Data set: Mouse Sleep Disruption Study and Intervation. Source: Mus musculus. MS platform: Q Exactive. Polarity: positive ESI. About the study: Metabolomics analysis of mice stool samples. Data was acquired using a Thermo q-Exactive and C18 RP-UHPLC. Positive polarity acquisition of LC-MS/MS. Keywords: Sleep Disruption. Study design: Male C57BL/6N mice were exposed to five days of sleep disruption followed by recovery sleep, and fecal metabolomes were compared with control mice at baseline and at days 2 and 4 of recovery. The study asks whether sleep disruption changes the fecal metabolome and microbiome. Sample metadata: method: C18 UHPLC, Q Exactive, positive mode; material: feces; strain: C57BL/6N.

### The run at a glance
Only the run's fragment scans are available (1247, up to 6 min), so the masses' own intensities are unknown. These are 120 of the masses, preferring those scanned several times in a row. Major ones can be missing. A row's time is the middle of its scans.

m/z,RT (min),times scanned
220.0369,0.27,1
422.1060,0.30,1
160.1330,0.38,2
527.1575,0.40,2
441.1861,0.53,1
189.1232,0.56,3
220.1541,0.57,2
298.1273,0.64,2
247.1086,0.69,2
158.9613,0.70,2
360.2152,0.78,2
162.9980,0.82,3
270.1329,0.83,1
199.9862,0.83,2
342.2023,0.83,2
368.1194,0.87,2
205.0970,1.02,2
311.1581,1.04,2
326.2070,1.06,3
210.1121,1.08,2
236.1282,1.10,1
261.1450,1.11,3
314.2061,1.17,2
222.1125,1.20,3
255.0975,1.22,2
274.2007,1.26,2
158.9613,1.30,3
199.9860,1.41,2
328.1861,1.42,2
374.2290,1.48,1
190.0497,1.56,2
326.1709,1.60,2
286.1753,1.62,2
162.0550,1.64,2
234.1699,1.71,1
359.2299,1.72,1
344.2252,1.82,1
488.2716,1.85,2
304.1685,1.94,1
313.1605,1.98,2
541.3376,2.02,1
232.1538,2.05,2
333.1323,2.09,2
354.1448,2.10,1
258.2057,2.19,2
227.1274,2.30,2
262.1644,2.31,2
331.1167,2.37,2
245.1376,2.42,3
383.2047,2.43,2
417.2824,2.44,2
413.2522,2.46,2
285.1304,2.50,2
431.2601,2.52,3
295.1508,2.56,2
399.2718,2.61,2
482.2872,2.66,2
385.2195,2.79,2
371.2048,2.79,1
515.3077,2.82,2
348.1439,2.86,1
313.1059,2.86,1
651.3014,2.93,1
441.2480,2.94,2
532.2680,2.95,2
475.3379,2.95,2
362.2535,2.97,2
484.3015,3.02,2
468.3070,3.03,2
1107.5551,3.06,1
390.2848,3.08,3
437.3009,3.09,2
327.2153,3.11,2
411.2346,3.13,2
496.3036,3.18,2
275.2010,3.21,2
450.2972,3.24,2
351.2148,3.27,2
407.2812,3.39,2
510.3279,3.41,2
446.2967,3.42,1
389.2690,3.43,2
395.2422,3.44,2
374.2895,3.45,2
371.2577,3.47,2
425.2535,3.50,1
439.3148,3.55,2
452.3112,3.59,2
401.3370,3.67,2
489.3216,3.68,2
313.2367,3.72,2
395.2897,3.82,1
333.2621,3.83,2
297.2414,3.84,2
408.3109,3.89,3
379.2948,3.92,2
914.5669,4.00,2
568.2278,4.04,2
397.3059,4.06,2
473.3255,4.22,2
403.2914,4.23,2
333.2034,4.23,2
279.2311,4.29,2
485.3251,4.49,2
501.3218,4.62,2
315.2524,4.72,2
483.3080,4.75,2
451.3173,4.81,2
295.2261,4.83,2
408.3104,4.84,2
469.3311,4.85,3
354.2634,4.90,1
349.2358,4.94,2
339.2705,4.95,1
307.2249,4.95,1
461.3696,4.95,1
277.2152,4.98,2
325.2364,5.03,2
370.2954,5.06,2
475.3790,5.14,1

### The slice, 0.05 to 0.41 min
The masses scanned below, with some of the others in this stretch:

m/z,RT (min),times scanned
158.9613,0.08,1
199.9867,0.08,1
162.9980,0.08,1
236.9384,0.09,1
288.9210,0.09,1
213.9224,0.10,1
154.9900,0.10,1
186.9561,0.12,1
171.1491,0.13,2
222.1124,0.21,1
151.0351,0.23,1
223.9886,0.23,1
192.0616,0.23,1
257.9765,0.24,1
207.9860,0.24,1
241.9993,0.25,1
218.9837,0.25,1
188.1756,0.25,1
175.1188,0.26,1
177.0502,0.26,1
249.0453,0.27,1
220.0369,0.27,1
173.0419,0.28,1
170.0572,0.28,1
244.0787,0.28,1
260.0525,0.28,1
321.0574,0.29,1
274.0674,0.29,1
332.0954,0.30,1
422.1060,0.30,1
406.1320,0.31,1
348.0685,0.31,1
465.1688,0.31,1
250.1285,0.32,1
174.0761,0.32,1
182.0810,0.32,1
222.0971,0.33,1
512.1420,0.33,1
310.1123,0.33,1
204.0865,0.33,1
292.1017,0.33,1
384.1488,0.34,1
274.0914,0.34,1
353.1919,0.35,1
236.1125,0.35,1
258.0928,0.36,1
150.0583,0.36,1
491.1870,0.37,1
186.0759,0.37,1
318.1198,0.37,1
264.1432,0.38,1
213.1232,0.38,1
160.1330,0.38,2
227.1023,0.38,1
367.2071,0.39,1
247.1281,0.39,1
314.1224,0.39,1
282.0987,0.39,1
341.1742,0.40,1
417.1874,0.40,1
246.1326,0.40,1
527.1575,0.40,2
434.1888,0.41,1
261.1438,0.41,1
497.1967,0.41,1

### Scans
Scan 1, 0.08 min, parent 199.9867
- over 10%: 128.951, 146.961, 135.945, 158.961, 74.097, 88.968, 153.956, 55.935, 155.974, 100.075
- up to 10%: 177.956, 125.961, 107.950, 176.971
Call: Reads as inorganic or metal-containing ion. Confidence 0.80.

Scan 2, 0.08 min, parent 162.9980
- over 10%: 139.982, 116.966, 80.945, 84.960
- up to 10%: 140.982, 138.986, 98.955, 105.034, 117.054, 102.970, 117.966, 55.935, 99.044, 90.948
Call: Reads as inorganic or metal-containing ion. Confidence 0.80.

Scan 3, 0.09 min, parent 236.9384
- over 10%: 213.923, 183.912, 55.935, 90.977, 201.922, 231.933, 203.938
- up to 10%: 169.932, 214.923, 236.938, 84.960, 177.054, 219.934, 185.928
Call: Reads as inorganic or metal-containing ion. Confidence 0.80.

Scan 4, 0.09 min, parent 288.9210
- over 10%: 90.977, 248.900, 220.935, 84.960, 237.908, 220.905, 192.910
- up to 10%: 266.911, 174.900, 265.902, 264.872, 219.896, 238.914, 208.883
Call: Reads as inorganic or metal-containing ion. Confidence 0.80.

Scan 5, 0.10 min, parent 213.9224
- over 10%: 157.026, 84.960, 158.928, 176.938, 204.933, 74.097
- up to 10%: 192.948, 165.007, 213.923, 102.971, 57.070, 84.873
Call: Reads as inorganic or metal-containing ion. Confidence 0.80.

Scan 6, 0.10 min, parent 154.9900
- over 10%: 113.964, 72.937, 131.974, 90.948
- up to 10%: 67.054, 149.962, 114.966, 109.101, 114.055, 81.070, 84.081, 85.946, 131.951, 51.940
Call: Reads as inorganic or metal-containing ion. Confidence 0.80.

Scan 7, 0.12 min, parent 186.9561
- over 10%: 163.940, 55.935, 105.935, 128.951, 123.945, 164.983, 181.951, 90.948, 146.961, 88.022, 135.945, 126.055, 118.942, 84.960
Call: Reads as inorganic or metal-containing ion. Confidence 0.80.

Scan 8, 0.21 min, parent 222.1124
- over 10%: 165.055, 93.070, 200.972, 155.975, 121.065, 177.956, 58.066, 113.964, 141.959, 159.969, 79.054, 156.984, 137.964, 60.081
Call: C12H16NO3+; most likely C12H15NO3 as [M+H]+. No structure assigned. Much of the strong signal is not assigned to this ion.

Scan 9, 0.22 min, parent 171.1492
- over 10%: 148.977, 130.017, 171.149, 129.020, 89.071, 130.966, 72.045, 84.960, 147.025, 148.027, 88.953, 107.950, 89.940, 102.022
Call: Ion formula C9H19N2O+; adduct and structure open. A better scan would help confirm this. Much of the strong signal is not assigned to this ion.

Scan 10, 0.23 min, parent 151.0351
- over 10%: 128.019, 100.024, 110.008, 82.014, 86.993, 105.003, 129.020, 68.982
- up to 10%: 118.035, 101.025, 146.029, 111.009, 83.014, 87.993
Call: Reads as magnesium adduct ion (MgC5H7N2O2+). Confidence 0.79.

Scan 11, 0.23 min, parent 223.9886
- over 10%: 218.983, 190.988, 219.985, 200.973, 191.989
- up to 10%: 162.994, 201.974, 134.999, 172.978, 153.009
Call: Reads as metal adduct ion. Confidence 0.58.

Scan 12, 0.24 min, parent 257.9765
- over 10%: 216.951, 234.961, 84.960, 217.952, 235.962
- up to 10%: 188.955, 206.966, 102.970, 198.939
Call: Reads as inorganic or metal-containing ion. Confidence 0.80.

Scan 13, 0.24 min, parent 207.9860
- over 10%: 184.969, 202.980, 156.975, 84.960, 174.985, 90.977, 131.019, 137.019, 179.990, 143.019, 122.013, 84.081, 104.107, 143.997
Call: Reads as calcium adduct ion (CaC6H6N3OS+). Confidence 0.62.

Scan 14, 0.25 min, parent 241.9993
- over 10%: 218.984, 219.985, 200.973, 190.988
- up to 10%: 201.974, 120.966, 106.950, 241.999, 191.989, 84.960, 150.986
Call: Reads as inorganic or metal-containing ion. Confidence 0.80.

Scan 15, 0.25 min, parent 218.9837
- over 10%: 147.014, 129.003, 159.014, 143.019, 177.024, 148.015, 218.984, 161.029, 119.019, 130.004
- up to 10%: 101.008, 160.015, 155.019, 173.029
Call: Ion formula probably C7H4N2NaO3S+. The call may need more than this one scan. Much of the strong signal is not assigned to this ion.

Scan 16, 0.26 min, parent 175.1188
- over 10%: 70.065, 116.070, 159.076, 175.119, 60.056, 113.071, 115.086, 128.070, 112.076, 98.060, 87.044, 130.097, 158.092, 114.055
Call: [M+H]+ of C6H14N4O2, probably Arginine, NC(N)=NCCCC(N)C(=O)O. Confidence 0.90. Likely class: Carboxylic acids and derivatives.
Peak assignments:
- 70.065 = C4H8N+
- 87.044 = C4H7O2+ (loss of C2H8N4)
- 98.060 = C5H8NO+ (loss of CH7N3O)
- 113.071 = C5H9N2O+ (loss of CH6N2O)
- 114.055 = C5H8NO2+ (loss of CH7N3)
- 115.086 = C5H11N2O+ (loss of CH4N2O)
- 116.070 = C5H10NO2+ from *CCCC(N)C(=O)O
- 130.097 = C5H12N3O+ (loss of CH3NO)
- 158.092 = C6H12N3O2+ (loss of NH3)
- 175.119 = C6H15N4O2+ precursor
Chance of each structure for C6H14N4O2 [M+H]+:
- 0.90 Arginine, NC(N)=NCCCC(N)C(=O)O
- 0.10 something else

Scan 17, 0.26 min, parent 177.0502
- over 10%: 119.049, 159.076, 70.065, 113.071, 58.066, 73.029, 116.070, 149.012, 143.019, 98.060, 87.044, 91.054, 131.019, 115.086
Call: By mass alone: 91.054 C7H7+, 87.044 C4H7O2+, 73.029 C3H5O2+. Commonly read as 91.054 (benzyl or tropylium), though other structures fit.

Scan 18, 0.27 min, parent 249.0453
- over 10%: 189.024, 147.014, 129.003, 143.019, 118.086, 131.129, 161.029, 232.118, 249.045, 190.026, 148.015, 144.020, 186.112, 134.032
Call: Mass differences fit C2H4O2 to 189.024.

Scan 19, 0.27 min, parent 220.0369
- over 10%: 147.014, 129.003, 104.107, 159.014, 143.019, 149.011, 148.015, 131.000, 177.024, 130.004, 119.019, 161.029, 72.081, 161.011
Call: Ion formula probably C9H11KNO3+. The call may need more than this one scan. Much of the strong signal is not assigned to this ion.

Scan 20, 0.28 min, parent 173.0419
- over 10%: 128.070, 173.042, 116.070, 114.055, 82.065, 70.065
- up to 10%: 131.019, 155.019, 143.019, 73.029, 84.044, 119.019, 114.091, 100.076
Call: Unknown.

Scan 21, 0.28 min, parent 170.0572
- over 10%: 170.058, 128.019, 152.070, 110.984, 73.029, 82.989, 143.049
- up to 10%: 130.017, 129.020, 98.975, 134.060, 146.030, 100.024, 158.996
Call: Mass differences fit C3H9N to 110.984. By mass alone: 73.029 C3H5O2+.

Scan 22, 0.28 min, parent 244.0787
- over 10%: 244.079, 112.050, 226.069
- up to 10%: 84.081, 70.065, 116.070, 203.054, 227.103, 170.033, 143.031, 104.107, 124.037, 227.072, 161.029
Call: Tentatively N-acetylglucosamine, CC(=O)NC1C(O)OC(CO)C(O)C1O or a related isomer (C8H15NO6, [M+Na]+). Confidence 0.54. Likely class: Organooxygen compounds.
Peak assignments:
- 70.065 = C4H8N+
- 84.081 = C5H10N+
- 104.107 = C5H14NO+
- 116.070 = C5H10NO2+
- 124.037 = C4H7NNaO2+
- 143.031 = C4H8NaO4+
- 226.069 = C8H13NNaO5+ (loss of H2O)
- 244.079 = C8H15NNaO6+ precursor
Chance of each structure for C8H15NO6 [M+Na]+:
- 0.35 N-acetylglucosamine, CC(=O)NC1C(O)OC(CO)C(O)C1O
- 0.12 N-Acetyl-D-Mannosamine, CC(=O)NC(C=O)C(O)C(O)C(O)CO
- 0.53 something else

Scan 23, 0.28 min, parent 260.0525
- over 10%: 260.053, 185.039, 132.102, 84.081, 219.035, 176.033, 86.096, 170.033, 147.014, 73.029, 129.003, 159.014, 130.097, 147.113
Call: Elutes with scan 22, and the two masses fit one molecule, C8H15NO6, as [M+Na]+ there and [M+K]+ here. Without that clue: By mass alone: 73.029 C3H5O2+.

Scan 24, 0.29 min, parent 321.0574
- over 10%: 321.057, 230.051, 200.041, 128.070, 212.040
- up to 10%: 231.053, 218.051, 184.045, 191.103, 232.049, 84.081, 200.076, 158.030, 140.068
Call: By mass alone: 84.081 C5H10N+. Commonly read as 84.081 (lysine or pipecolate immonium), though other structures fit.

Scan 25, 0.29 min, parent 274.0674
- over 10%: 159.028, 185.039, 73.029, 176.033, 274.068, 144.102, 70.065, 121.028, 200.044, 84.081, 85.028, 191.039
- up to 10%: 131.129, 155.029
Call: By mass alone: 85.028 C4H5O2+, 84.081 C5H10N+, 73.029 C3H5O2+, 70.065 C4H8N+. Commonly read as 70.065 (proline immonium), though other structures fit.

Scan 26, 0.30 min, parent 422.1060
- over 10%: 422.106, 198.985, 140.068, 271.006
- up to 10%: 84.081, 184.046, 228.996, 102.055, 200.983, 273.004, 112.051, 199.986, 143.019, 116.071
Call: Ion formula probably C14H25KNO11+. Another ion of the same compound would help confirm this. Confidence 0.75.
Peak assignments:
- 84.081 = C5H10N+
- 102.055 = C4H8NO2+
- 116.071 = C5H10NO2+
- 184.046 = C4H10NO7+
- 273.004 = C11H8KNO5+•
- 422.106 = C14H25KNO11+ precursor

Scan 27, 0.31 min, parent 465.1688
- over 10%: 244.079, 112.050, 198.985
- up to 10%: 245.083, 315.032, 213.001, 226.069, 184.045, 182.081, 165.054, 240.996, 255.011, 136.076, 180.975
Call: Comes out with scan 22, and the two masses fit one molecule, C8H15NO6, as [M+Na]+ there and [2M+Na]+ here. Tentatively N-acetylglucosamine, CC(=O)NC1C(O)OC(CO)C(O)C1O or a related isomer (C8H15NO6, [2M+Na]+). Confidence 0.69. Likely class: Organooxygen compounds. Another ion of the same compound would help confirm this.
Peak assignments:
- 182.081 = C9H12NO3+
- 184.045 = C4H10NO7+
- 198.985 = C5H4NaO7+
- 213.001 = C6H6NaO7+
- 226.069 = C8H13NNaO5+
- 244.079 = C8H15NNaO6+
- 315.032 = C7H11N2O12+

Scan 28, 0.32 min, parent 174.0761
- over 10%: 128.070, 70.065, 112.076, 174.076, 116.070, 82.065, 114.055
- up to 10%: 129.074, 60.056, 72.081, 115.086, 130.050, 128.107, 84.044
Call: C7H12NO4+; most likely C7H11NO4 as [M+H]+. No structure assigned. Confidence 0.96. Likely class: Carboxylic acids and derivatives.
Peak assignments:
- 70.065 = C4H8N+
- 72.081 = C4H10N+
- 82.065 = C5H8N+ (loss of C2H4O4)
- 112.076 = C6H10NO+ (loss of CH2O3)
- 114.055 = C5H8NO2+ (loss of C2H4O2)
- 116.070 = C5H10NO2+ (loss of C2H2O2)
- 128.070 = C6H10NO2+ (loss of CH2O2)
- 174.076 = C7H12NO4+ precursor
Chance of each structure for C7H11NO4 [M+H]+:
- 0.14 2,6-Piperidinedicarboxylic acid, O=C(O)C1CCCC(C(=O)O)N1
- 0.86 something else

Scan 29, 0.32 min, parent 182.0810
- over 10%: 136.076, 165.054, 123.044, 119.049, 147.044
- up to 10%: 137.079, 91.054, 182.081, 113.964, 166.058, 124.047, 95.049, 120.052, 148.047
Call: Level 2: Tyrosine | C9H11NO3 | [M+H]+ | NC(Cc1ccc(O)cc1)C(=O)O. (Organic acids and derivatives / Carboxylic acids and derivatives).
Peak assignments:
- 91.054 = C7H7+ (loss of C2H5NO3)
- 95.049 = C6H7O+ (loss of C3H5NO2)
- 119.049 = C8H7O+ (loss of CH5NO2)
- 123.044 = C7H7O2+ (loss of C2H5NO)
- 136.076 = C8H10NO+ (loss of CH2O2)
- 147.044 = C9H7O2+ (loss of H2O + NH3)
- 165.054 = C9H9O3+ (loss of NH3)
- 182.081 = C9H12NO3+ precursor

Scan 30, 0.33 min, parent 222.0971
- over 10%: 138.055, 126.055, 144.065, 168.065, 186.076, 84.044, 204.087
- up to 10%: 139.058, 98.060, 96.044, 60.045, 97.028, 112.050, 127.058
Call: Appears at about the same time as scan 22, and the two masses fit one molecule, C8H15NO6, as [M+Na]+ there and [M+H]+ here. Neutral formula C8H15NO6 ([M+H]+); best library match N-acetylglucosamine, SMILES CC(=O)NC1C(O)OC(CO)C(O)C1O. The spectrum does not separate it from N-Acetyl-D-Mannosamine (CC(O)=NC(C=O)C(O)C(O)C(O)CO). Belongs to Organic oxygen compounds / Organooxygen compounds.
Peak assignments:
- 60.045 = C2H6NO+
- 84.044 = C4H6NO+
- 96.044 = C5H6NO+
- 97.028 = C5H5O2+
- 98.060 = C5H8NO+
- 126.055 = C6H8NO2+
- 138.055 = C7H8NO2+
- 144.065 = C6H10NO3+ (loss of C2H6O3)
- 168.065 = C8H10NO3+ (loss of 3 H2O)
- 186.076 = C8H12NO4+ (loss of 2 H2O)
- 204.087 = C8H14NO5+ (loss of H2O)

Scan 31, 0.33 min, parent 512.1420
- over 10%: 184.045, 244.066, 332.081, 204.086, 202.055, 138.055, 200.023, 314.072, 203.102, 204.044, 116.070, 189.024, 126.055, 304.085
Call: Mass differences fit C6H12O6 to 332.081. By mass alone: 116.070 C5H10NO2+.

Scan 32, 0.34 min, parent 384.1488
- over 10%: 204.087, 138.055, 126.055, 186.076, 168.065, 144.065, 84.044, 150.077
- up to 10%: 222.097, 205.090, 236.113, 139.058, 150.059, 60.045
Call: [M+H]+ of C14H25NO11: Gal.beta.1-4GlcNAc, CC(=O)NC1C(O)OC(CO)C(OC2OC(CO)C(O)C(O)C2O)C1O, or an isomer much like it. Confidence 0.98. Likely class: Organooxygen compounds.
Peak assignments:
- 60.045 = C2H6NO+
- 84.044 = C4H6NO+
- 126.055 = C6H8NO2+
- 138.055 = C7H8NO2+
- 144.065 = C6H10NO3+
- 168.065 = C8H10NO3+
- 186.076 = C8H12NO4+
- 204.087 = C8H14NO5+
- 222.097 = C8H16NO6+
- 236.113 = C9H18NO6+
Chance of each structure for C14H25NO11 [M+H]+:
- 0.27 Gal.beta.1-4GlcNAc, CC(=O)NC1C(O)OC(CO)C(OC2OC(CO)C(O)C(O)C2O)C1O
- 0.14 Glycan Lacto-N-biose, CC(=O)NC1C(O)OC(CO)C(O)C1OC1OC(CO)C(O)C(O)C1O
- 0.07 beta-Galp-(1->6)-GlcNAcp, CC(=O)NC1C(O)OC(COC2OC(CO)C(O)C(O)C2O)C(O)C1O
- 0.03 beta-GalpNAc-(1->2)-Galp, CC(=O)NC1C(OC2C(O)OC(CO)C(O)C2O)OC(CO)C(O)C1O
- 0.49 something else

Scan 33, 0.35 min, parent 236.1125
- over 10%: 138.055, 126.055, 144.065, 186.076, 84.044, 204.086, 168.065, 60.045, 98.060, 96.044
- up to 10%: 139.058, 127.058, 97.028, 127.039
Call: Likely Methyl 2-acetamido-2-deoxy-glucopyranoside, COC1OC(CO)C(O)C(O)C1NC(C)=O or a close isomer (C9H17NO6, [M+H]+). Confidence 0.84. Likely class: Organooxygen compounds.
Peak assignments:
- 60.045 = C2H6NO+
- 84.044 = C4H6NO+
- 96.044 = C5H6NO+
- 97.028 = C5H5O2+
- 98.060 = C5H8NO+
- 126.055 = C6H8NO2+
- 127.039 = C6H7O3+
- 138.055 = C7H8NO2+
- 144.065 = C6H10NO3+ (loss of C3H8O3)
- 168.065 = C8H10NO3+
- 186.076 = C8H12NO4+
- 204.086 = C8H14NO5+ (loss of CH4O)
Chance of each structure for C9H17NO6 [M+H]+:
- 0.30 Methyl 2-acetamido-2-deoxy-glucopyranoside, COC1OC(CO)C(O)C(O)C1NC(C)=O
- 0.04 COC1OC(CO)C(O)C(NC(C)=O)C1O
- 0.03 COC1OC(C(O)CO)C(O)C1NC(C)=O
- 0.63 something else

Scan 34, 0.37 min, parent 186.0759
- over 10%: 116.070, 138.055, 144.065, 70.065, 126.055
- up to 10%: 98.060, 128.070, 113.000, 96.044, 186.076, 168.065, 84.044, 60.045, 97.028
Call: Appears at about the same time as scan 30, and together they fit one molecule, C8H15NO6, as [M+H]+ there and [M+H-2H2O]+ here. The ion is then C8H12NO4+.
Peak assignments:
- 60.045 = C2H6NO+
- 70.065 = C4H8N+
- 84.044 = C4H6NO+
- 96.044 = C5H6NO+ (loss of C3H6O3)
- 98.060 = C5H8NO+ (loss of C3H4O3)
- 116.070 = C5H10NO2+ (loss of C3H2O2)
- 126.055 = C6H8NO2+ (loss of C2H4O2)
- 128.070 = C6H10NO2+ (loss of C2H2O2)
- 138.055 = C7H8NO2+ (loss of CH4O2)
- 144.065 = C6H10NO3+ (loss of C2H2O)
- 168.065 = C8H10NO3+ (loss of H2O)
- 186.076 = C8H12NO4+ precursor

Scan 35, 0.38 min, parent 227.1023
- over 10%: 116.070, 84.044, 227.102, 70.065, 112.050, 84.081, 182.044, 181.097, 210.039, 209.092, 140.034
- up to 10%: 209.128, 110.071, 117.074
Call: C10H15N2O4+; most likely C10H14N2O4 as [M+H]+. No structure assigned. Confidence 0.80. Likely class: Carboxylic acids and derivatives.
Peak assignments:
- 70.065 = C4H8N+
- 84.044 = C4H6NO+
- 84.081 = C5H10N+
- 116.070 = C5H10NO2+
- 140.034 = C6H6NO3+ (loss of C4H9NO)
- 181.097 = C9H13N2O2+ (loss of CH2O2)
- 182.044 = C8H8NO4+ (loss of C2H7N)
- 209.092 = C10H13N2O3+ (loss of H2O)
- 227.102 = C10H15N2O4+ precursor
Chance of each structure for C10H14N2O4 [M+H]+:
- 0.28 PyroGlu-Pro, O=C1CCC(C(=O)N2CCCC2C(=O)O)N1
- 0.72 something else

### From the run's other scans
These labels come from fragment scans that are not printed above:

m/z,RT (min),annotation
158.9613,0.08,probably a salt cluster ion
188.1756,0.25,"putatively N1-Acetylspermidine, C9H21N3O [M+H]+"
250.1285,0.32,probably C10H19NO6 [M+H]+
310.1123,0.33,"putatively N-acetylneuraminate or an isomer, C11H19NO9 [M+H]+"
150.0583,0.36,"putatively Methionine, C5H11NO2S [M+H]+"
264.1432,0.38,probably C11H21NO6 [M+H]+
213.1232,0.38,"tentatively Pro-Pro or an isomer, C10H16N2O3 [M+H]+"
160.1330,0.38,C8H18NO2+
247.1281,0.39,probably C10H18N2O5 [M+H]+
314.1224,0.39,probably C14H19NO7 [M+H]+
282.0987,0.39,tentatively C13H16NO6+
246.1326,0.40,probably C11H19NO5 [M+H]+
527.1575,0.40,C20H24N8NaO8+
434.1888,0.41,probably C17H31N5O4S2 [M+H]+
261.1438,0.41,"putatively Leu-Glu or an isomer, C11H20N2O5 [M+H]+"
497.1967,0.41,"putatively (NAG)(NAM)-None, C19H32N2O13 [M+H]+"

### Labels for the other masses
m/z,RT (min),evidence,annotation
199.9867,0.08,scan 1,probably an inorganic or metal-containing ion
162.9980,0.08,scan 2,probably an inorganic or metal-containing ion
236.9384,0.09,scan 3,probably an inorganic or metal-containing ion
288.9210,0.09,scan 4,probably an inorganic or metal-containing ion
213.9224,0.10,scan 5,probably an inorganic or metal-containing ion
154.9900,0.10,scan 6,probably an inorganic or metal-containing ion
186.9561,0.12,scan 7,probably an inorganic or metal-containing ion
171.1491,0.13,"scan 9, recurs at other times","probably C9H19N2O+ (the spectrum may be mixed) (perhaps background, or a peak's tail)"
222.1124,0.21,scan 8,probably C12H15NO3 [M+H]+ (the spectrum may be mixed)
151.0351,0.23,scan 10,probably a magnesium adduct ion
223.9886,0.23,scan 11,probably a metal adduct ion
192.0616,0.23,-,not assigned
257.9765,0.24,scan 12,probably an inorganic or metal-containing ion
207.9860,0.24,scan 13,probably a calcium adduct ion
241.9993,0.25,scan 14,probably an inorganic or metal-containing ion
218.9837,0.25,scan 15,tentatively C7H4N2NaO3S+ (the spectrum may be mixed)
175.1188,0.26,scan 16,"likely Arginine, C6H14N4O2 [M+H]+"
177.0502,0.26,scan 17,not assigned
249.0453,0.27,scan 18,not assigned
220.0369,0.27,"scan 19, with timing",probably [M+K]+ of the molecule that gives 182.0810 (putatively Tyrosine)
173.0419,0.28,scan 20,not assigned
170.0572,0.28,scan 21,not assigned
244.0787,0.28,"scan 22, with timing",probably [M+Na]+ of the molecule that gives 222.0971 (putatively N-acetylglucosamine or an isomer)
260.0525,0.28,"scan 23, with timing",probably [M+K]+ of the molecule that gives 222.0971 (putatively N-acetylglucosamine or an isomer)
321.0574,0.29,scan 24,not assigned
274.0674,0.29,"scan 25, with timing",probably [M+K]+ of the molecule that gives 236.1125 (likely Methyl 2-acetamido-2-deoxy-glucopyranoside or an isomer)
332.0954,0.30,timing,probably [M+Na]+ of the molecule that gives 310.1123 (putatively N-acetylneuraminate or an isomer)
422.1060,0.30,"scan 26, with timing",probably [M+K]+ of the molecule that gives 384.1488 (Gal.beta.1-4GlcNAc or an isomer)
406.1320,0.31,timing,probably [M+Na]+ of the molecule that gives 384.1488 (Gal.beta.1-4GlcNAc or an isomer)
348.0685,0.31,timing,probably [M+K]+ of the molecule that gives 310.1123 (putatively N-acetylneuraminate or an isomer)
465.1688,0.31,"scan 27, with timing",probably [2M+Na]+ of the molecule that gives 222.0971 (putatively N-acetylglucosamine or an isomer)
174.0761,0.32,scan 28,probably C7H11NO4 [M+H]+
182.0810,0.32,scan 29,"putatively Tyrosine, C9H11NO3 [M+H]+"
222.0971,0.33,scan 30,"putatively N-acetylglucosamine or an isomer, C8H15NO6 [M+H]+"
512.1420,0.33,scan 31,not assigned
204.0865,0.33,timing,probably [M+H-H2O]+ of the molecule that gives 222.0971 (putatively N-acetylglucosamine or an isomer)
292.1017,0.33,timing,probably [M+H-H2O]+ of the molecule that gives 310.1123 (putatively N-acetylneuraminate or an isomer)
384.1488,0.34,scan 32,"Gal.beta.1-4GlcNAc or an isomer, C14H25NO11 [M+H]+"
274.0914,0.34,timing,probably [M+H-2H2O]+ of the molecule that gives 310.1123 (putatively N-acetylneuraminate or an isomer)
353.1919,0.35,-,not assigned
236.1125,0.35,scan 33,"likely Methyl 2-acetamido-2-deoxy-glucopyranoside or an isomer, C9H17NO6 [M+H]+"
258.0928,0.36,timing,probably [M+Na]+ of the molecule that gives 236.1125 (likely Methyl 2-acetamido-2-deoxy-glucopyranoside or an isomer)
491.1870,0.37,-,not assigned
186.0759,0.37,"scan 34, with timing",probably [M+H-2H2O]+ of the molecule that gives 222.0971 (putatively N-acetylglucosamine or an isomer)
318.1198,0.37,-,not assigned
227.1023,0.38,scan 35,probably C10H14N2O4 [M+H]+
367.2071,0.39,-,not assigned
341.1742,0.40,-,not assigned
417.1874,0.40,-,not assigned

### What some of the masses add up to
- At 0.32 min, 2 masses probably come from one molecule, putatively Tyrosine (C9H11NO3): 182.0810 [M+H]+ and 220.0369 [M+K]+.
- At 0.33 min, 6 masses probably come from one molecule, putatively N-acetylglucosamine or an isomer (C8H15NO6): 222.0971 [M+H]+, 244.0787 [M+Na]+, 260.0525 [M+K]+, 204.0865 [M+H-H2O]+, 186.0759 [M+H-2H2O]+ and 465.1688 [2M+Na]+.
- At 0.33 min, 5 masses probably come from one molecule, putatively N-acetylneuraminate or an isomer (C11H19NO9): 310.1123 [M+H]+, 332.0954 [M+Na]+, 348.0685 [M+K]+, 292.1017 [M+H-H2O]+ and 274.0914 [M+H-2H2O]+.
- At 0.34 min, 3 masses probably come from one molecule, Gal.beta.1-4GlcNAc or an isomer (C14H25NO11): 384.1488 [M+H]+, 406.1320 [M+Na]+ and 422.1060 [M+K]+.
- At 0.35 min, 3 masses probably come from one molecule, likely Methyl 2-acetamido-2-deoxy-glucopyranoside or an isomer (C9H17NO6): 236.1125 [M+H]+, 258.0928 [M+Na]+ and 274.0674 [M+K]+.